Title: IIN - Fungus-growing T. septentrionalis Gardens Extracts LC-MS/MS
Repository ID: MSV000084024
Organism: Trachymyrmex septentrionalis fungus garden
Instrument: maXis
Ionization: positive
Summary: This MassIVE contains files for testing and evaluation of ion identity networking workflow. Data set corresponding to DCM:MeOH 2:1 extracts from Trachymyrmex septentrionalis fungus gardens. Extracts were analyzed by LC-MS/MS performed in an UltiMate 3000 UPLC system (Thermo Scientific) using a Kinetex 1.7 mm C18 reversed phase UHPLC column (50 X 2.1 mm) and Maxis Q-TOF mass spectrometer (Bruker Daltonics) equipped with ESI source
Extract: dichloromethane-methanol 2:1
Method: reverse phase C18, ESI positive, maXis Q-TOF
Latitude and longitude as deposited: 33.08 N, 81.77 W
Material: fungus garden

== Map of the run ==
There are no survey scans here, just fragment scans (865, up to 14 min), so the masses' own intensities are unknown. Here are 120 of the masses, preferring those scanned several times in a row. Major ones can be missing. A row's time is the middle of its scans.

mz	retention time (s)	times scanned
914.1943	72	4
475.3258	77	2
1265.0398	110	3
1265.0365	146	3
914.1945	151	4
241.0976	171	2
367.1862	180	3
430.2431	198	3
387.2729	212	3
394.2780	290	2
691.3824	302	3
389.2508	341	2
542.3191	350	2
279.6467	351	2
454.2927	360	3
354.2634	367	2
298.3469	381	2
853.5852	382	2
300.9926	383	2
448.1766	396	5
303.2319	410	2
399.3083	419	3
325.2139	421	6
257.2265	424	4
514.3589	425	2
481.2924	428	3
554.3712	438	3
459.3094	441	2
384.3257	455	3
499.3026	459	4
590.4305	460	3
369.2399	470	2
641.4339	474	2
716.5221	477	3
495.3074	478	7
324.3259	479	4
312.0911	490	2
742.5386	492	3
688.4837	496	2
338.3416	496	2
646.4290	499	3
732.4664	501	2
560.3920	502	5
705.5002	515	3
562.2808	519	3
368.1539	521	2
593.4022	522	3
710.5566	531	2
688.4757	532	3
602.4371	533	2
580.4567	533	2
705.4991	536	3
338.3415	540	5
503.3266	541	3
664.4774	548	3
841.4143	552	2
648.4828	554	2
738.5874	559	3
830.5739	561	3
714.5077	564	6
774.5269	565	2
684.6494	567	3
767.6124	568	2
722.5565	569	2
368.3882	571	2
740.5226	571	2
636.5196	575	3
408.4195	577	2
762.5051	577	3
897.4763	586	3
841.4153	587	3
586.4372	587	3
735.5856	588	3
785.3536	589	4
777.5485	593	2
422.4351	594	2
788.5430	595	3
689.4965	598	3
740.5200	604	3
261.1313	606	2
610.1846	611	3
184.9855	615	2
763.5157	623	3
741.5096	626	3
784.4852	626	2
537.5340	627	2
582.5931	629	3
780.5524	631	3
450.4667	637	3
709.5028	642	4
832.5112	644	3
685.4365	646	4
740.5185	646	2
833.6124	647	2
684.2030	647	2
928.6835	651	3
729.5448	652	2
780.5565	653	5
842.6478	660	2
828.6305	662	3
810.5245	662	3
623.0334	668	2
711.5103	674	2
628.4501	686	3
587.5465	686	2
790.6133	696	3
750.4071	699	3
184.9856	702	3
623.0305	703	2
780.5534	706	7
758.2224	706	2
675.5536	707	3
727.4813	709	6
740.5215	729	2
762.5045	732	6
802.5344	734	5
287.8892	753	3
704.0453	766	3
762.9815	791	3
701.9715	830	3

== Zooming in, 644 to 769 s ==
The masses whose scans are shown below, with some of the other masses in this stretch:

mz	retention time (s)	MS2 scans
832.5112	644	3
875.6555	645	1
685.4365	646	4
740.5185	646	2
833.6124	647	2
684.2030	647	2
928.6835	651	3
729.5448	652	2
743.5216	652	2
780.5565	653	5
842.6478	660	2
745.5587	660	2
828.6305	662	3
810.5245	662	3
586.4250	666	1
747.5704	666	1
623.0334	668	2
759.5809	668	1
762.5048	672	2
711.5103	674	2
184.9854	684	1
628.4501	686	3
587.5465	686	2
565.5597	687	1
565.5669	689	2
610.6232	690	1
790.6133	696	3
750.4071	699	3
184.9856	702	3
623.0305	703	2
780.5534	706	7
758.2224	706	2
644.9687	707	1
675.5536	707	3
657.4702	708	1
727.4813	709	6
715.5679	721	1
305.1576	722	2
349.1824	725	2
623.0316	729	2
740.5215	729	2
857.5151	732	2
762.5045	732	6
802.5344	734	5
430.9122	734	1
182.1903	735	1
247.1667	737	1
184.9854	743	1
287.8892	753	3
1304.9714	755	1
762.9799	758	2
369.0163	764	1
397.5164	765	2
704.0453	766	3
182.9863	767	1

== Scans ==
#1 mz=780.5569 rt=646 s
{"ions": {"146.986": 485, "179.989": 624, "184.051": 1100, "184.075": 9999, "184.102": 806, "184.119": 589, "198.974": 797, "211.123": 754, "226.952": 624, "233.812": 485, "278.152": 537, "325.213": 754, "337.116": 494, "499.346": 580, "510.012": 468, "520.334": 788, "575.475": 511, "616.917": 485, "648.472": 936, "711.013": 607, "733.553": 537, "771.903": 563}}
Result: Likely formula C44H78NO8P ([M+H]+, ion C44H79NO8P+). Estimated probability 0.75.
Fragment ions: 184.075: C12H10NO+; 325.213: C15H34O5P+; 648.472: C38H67NO5P+

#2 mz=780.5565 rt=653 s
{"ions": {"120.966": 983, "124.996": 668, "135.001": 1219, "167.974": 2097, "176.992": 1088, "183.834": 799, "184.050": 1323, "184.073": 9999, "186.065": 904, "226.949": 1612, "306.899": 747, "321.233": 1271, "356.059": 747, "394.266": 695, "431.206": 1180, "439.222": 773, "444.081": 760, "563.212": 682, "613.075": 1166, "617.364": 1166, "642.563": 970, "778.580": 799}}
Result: Fragments are those of a phosphatidylcholine. Mass fits PC 36:5, C44H78NO8P, as [M+H]+.
Fragment ions: 184.073: C5H15NO4P+; 439.222: C23H36O6P+

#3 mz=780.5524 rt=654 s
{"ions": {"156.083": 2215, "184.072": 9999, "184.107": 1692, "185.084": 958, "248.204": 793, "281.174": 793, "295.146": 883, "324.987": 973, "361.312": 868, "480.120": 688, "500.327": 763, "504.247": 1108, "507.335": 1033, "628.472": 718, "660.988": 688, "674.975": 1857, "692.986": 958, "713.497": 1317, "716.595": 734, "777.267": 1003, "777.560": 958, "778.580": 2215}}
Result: Level 3: PC 36:5 | C44H78NO8P | [M+H]+. Sum composition; the individual chains are not resolved.
Fragment ions: 184.072: C5H15NO4P+; 281.174: C16H25O4+; 361.312: C24H41O2+

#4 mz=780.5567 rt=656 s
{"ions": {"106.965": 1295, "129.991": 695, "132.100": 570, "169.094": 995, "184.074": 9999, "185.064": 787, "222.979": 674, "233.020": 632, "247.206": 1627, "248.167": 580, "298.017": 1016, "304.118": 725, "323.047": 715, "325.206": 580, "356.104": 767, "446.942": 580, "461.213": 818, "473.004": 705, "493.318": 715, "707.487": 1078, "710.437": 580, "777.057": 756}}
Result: [M+H]+ of PC 36:5, C44H78NO8P (rule-based lipid annotation).
Fragment ions: 132.100: C6H14NO2+; 184.074: C5H15NO4P+; 233.020: C8H10O6P+; 247.206: C17H27O+

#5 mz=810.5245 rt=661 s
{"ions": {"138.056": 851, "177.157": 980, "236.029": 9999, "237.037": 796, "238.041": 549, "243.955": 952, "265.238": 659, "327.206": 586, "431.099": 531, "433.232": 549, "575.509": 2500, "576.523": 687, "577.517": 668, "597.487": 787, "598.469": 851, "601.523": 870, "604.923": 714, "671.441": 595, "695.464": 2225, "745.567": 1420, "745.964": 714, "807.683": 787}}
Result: Ion formula probably C42H78NNaO10P+. Estimated probability 0.69.
Fragment ions: 138.056: C7H8NO2+; 236.029: C5H12NNaO6P+; 601.523: C39H69O4+; 671.441: C40H64O6P+

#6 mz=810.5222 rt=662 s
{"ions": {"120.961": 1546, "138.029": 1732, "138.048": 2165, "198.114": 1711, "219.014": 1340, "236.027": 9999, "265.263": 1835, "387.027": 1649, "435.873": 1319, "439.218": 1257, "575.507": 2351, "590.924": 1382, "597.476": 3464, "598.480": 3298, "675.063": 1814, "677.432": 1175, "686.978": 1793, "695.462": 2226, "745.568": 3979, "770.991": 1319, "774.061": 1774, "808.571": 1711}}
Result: Likely formula C42H78NO10P ([M+Na]+, ion C42H78NNaO10P+). A better scan would help confirm this. Estimated probability 0.73.

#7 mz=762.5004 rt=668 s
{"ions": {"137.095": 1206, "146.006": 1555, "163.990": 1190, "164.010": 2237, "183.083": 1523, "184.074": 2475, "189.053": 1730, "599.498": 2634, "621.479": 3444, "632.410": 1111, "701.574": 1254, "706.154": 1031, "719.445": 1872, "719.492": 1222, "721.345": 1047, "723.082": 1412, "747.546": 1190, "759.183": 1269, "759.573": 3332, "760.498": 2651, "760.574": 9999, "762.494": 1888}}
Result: Losses from the precursor: HNCO to 719.492, C2H8NO4P to 621.479.

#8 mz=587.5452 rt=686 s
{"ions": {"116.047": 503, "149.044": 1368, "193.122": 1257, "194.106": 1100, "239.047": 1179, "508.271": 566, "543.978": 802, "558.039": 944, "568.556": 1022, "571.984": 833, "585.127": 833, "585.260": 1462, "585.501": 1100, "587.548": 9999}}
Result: Ion formula probably C36H72N2NaO2+. This ion alone may not settle the call.

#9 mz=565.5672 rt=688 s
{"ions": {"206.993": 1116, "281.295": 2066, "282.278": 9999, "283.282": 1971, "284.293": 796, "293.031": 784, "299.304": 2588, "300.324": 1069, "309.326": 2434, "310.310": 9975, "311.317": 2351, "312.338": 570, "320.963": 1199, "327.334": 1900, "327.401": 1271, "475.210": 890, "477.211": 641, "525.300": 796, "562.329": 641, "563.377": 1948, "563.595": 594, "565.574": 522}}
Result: [M+H]+ of C36H72N2O2; probably N-[2-(hexadecanoylamino)ethyl]octadecanamide, CCCCCCCCCCCCCCCCCC(=O)NCCNC(=O)CCCCCCCCCCCCCCC or a near isomer. Estimated probability 0.71.
Fragment ions: 281.295: C18H37N2+; 282.278: C18H36NO+; 284.293: C18H38NO+; 299.304: C18H39N2O+; 300.324: C19H42NO+; 309.326: C20H41N2+; 310.310: C20H40NO+; 327.334: C20H43N2O+

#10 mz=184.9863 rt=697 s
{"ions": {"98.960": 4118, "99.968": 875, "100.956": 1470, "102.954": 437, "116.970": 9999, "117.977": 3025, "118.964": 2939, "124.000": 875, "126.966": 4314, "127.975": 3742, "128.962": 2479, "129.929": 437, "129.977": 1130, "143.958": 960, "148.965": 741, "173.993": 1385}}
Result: Reads as inorganic or metal-containing ion. Estimated probability 0.80.

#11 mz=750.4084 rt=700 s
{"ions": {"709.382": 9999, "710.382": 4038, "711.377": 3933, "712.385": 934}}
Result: Ranked ion formulas (unconfirmed): C39H60NO13+, score 0.09.

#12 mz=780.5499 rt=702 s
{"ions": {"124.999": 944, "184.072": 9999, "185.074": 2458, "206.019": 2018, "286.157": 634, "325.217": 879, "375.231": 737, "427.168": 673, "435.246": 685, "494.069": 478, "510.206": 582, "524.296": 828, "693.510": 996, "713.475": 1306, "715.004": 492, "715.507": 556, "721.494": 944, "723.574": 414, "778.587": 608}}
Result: [M+H]+ of PC 36:5, C44H78NO8P (rule-based lipid annotation).
Fragment ions: 124.999: C2H6O4P+; 184.072: C5H15NO4P+; 325.217: C22H29O2+; 715.507: C43H72O6P+

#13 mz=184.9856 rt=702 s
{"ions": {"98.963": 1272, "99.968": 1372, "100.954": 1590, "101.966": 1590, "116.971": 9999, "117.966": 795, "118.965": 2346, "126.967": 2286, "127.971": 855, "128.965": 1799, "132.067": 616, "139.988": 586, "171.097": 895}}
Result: Reads as inorganic or metal-containing ion. Estimated probability 0.80.

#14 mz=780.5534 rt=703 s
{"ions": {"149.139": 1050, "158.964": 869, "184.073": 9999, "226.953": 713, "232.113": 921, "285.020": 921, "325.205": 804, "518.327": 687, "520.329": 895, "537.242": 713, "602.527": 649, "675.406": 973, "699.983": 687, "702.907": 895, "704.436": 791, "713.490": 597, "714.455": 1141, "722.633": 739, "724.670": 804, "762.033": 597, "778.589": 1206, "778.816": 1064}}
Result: [M+H]+ of PC 36:5, C44H78NO8P (rule-based lipid annotation). Only the total of carbons and double bonds is known.
Fragment ions: 184.073: C5H15NO4P+; 232.113: C17H14N+; 518.327: C26H49NO7P+; 713.490: C43H70O6P+

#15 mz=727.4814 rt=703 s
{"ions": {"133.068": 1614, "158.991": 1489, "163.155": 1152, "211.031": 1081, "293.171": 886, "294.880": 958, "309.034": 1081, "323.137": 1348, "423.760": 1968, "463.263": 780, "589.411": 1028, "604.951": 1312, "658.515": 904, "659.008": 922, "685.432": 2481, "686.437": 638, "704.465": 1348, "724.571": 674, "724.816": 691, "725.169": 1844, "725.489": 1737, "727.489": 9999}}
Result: Losses from the precursor: C3H6 to 685.432. Small ions: 163.155 C6H19N4O+.

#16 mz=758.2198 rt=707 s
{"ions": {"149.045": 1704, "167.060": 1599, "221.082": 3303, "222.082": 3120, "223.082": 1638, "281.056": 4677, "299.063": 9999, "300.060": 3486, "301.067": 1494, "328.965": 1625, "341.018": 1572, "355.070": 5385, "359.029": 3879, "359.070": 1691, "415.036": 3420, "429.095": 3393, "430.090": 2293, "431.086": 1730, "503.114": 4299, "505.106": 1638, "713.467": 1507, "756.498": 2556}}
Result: Reads as siloxane background ion. A better scan would help confirm this. Estimated probability 0.93.

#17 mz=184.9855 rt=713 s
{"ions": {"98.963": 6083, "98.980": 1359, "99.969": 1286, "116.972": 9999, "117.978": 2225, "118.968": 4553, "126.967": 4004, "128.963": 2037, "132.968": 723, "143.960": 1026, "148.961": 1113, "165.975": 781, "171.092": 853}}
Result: Reads as inorganic or metal-containing ion. Estimated probability 0.80.

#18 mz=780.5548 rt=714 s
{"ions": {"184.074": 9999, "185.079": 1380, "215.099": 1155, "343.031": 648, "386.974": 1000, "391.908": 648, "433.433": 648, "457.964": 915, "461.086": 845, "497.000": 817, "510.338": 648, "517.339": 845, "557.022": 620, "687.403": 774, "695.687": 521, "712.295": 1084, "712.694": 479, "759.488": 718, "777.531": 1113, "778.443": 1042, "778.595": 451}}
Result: [M+H]+ of PC 36:5, C44H78NO8P (rule-based lipid annotation).

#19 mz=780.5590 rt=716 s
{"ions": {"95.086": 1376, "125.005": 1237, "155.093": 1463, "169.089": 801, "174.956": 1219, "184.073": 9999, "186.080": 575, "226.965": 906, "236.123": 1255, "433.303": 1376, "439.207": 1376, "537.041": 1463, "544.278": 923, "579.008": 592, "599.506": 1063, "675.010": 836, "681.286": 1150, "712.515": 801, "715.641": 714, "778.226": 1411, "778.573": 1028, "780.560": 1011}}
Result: Likely formula C44H78NO8P ([M+H]+, ion C44H79NO8P+). A better scan would help confirm this. Estimated probability 0.93.
Fragment ions: 95.086: C7H11+; 184.073: C5H15NO4P+; 780.560: C44H79NO8P+ precursor

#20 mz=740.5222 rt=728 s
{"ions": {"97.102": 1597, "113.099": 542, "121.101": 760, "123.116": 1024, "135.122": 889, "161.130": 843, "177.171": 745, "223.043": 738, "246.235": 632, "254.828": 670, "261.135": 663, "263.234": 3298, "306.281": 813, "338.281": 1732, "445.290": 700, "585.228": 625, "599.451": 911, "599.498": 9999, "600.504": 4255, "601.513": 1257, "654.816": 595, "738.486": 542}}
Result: Level 3: PE 36:4 | C41H74NO8P | [M+H]+. Only the total of carbons and double bonds is known.
Fragment ions: 97.102: C7H13+; 121.101: C9H13+; 123.116: C9H15+; 306.281: C20H36NO+; 338.281: C17H41NO3P+; 445.290: C20H46O8P+

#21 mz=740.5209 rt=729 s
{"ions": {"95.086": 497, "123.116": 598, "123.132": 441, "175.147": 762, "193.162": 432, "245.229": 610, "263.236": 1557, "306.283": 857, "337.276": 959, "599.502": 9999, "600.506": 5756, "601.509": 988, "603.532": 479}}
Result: Level 3: PE 36:4 | C41H74NO8P | [M+H]+.
Fragment ions: 95.086: C7H11+; 123.116: C9H15+; 175.147: C13H19+; 263.236: C18H31O+; 599.502: C39H67O4+; 600.506: C35H71NO4P+; 603.532: C39H71O4+

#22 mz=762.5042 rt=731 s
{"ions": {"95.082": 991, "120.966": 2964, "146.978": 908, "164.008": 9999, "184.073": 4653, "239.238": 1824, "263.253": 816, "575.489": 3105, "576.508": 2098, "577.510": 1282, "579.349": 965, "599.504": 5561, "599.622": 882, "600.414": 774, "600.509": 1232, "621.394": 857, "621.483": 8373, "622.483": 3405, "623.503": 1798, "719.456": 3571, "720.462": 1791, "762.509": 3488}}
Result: Comes out with scan 20, and together they fit one molecule, C41H74NO8P, as [M+H]+ there and [M+Na]+ here. The ion is then C41H74NNaO8P+.
Fragment ions: 164.008: C2H8NNaO4P+; 239.238: C16H31O+; 579.349: C32H52O7P+; 600.414: C34H60NNaO4P+; 621.483: C39H66NaO4+; 719.456: C39H69NaO8P+ (C2H5N lost); 720.462: C38H68NNaO8P+ (C3H6 lost); 762.509: C41H74NNaO8P+ precursor

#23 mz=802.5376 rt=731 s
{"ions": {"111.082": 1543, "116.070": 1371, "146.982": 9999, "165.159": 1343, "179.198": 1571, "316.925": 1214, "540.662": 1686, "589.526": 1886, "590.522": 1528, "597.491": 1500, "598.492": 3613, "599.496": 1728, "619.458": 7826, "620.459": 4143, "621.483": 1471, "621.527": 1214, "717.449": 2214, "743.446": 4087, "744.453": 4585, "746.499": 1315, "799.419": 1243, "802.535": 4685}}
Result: Ion formula probably C46H77NO8P+.

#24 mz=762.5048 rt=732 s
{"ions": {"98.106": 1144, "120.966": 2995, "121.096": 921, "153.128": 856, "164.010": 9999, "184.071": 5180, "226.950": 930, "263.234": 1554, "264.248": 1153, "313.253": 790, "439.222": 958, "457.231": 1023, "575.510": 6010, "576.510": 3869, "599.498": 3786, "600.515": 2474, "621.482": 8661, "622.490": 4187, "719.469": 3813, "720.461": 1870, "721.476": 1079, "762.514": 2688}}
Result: Comes out with scan 20, and together they fit one molecule, C41H74NO8P, as [M+H]+ there and [M+Na]+ here. The ion is then C41H74NNaO8P+.
Fragment ions: 153.128: C10H17O+; 263.234: C16H32NaO+; 313.253: C22H33O+; 621.482: C39H66NaO4+; 720.461: C38H68NNaO8P+ (C3H6 lost)

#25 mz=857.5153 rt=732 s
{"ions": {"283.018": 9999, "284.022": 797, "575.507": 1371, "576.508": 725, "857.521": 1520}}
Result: Likely formula C43H79O13P ([M+Na]+, ion C43H79NaO13P+). Estimated probability 0.96.
Fragment ions: 283.018: C6H13NaO9P+; 575.507: C37H67O4+; 857.521: C43H79NaO13P+ precursor

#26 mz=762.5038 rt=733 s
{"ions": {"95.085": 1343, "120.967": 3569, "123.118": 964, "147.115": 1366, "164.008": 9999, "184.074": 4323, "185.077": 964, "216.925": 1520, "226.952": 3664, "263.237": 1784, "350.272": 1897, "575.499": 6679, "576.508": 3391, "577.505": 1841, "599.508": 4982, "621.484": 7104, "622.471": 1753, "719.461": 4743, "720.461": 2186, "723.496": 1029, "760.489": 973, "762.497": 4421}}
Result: Comes out with scan 20, and together they fit one molecule, C41H74NO8P, as [M+H]+ there and [M+Na]+ here. The ion is then C41H74NNaO8P+.
Fragment ions: 95.085: C7H11+; 123.118: C9H15+; 164.008: C2H8NNaO4P+; 263.237: C18H31O+; 599.508: C39H67O4+; 621.484: C39H66NaO4+; 719.461: C39H69NaO8P+ (C2H5N lost); 720.461: C38H68NNaO8P+ (C3H6 lost); 762.497: C41H74NNaO8P+ precursor

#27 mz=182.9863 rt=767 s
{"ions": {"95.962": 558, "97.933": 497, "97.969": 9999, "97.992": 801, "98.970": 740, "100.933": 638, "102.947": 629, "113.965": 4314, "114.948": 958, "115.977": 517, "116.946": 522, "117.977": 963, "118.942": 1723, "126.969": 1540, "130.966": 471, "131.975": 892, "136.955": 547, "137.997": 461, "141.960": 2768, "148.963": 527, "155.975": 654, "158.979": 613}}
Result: Reads as inorganic or metal-containing ion. Estimated probability 0.80.

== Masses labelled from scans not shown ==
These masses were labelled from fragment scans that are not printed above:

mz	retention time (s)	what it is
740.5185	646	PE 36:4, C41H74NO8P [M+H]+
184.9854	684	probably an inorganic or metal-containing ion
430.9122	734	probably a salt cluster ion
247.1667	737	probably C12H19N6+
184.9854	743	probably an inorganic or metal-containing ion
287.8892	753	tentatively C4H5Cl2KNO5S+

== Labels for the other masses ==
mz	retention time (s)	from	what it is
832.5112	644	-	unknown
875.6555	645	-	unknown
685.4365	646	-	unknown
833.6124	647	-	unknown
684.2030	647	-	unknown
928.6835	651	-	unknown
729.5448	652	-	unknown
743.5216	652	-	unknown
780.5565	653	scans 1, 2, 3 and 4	PC 36:5, C44H78NO8P [M+H]+
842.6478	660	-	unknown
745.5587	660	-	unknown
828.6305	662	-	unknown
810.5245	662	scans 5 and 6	probably C42H78NO10P [M+Na]+
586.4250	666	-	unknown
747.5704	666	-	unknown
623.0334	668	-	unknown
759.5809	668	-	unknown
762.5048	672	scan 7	unknown
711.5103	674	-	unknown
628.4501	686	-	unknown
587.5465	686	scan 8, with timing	probably [M+Na]+ of the molecule that gives 565.5669 (likely N-[2-(hexadecanoylamino)ethyl]octadecanamide or an isomer), usually a lab contaminant
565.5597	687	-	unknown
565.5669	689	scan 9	likely N-[2-(hexadecanoylamino)ethyl]octadecanamide or an isomer, C36H72N2O2 [M+H]+, usually a lab contaminant
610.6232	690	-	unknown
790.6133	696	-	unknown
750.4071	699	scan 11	unknown
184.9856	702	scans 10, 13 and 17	probably an inorganic or metal-containing ion
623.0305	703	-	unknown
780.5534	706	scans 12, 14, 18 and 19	PC 36:5, C44H78NO8P [M+H]+
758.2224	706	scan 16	probably a siloxane background ion
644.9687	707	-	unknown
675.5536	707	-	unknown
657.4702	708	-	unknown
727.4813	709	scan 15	unknown
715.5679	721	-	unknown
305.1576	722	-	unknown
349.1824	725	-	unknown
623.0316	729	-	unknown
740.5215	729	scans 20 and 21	PE 36:4, C41H74NO8P [M+H]+
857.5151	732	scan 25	probably C43H79O13P [M+Na]+
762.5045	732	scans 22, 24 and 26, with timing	probably [M+Na]+ of the molecule that gives 740.5215 (PE 36:4)
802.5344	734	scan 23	tentatively C46H77NO8P+
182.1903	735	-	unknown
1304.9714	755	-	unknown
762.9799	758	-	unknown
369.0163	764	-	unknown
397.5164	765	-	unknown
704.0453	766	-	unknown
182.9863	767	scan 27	probably an inorganic or metal-containing ion

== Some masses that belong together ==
- At 689 s, 2 masses probably come from one molecule, likely N-[2-(hexadecanoylamino)ethyl]octadecanamide or an isomer (C36H72N2O2), usually a lab contaminant: 565.5669 [M+H]+ and 587.5465 [M+Na]+.
- At 729 s, 2 masses probably come from one molecule, PE 36:4 (C41H74NO8P): 740.5215 [M+H]+ and 762.5045 [M+Na]+.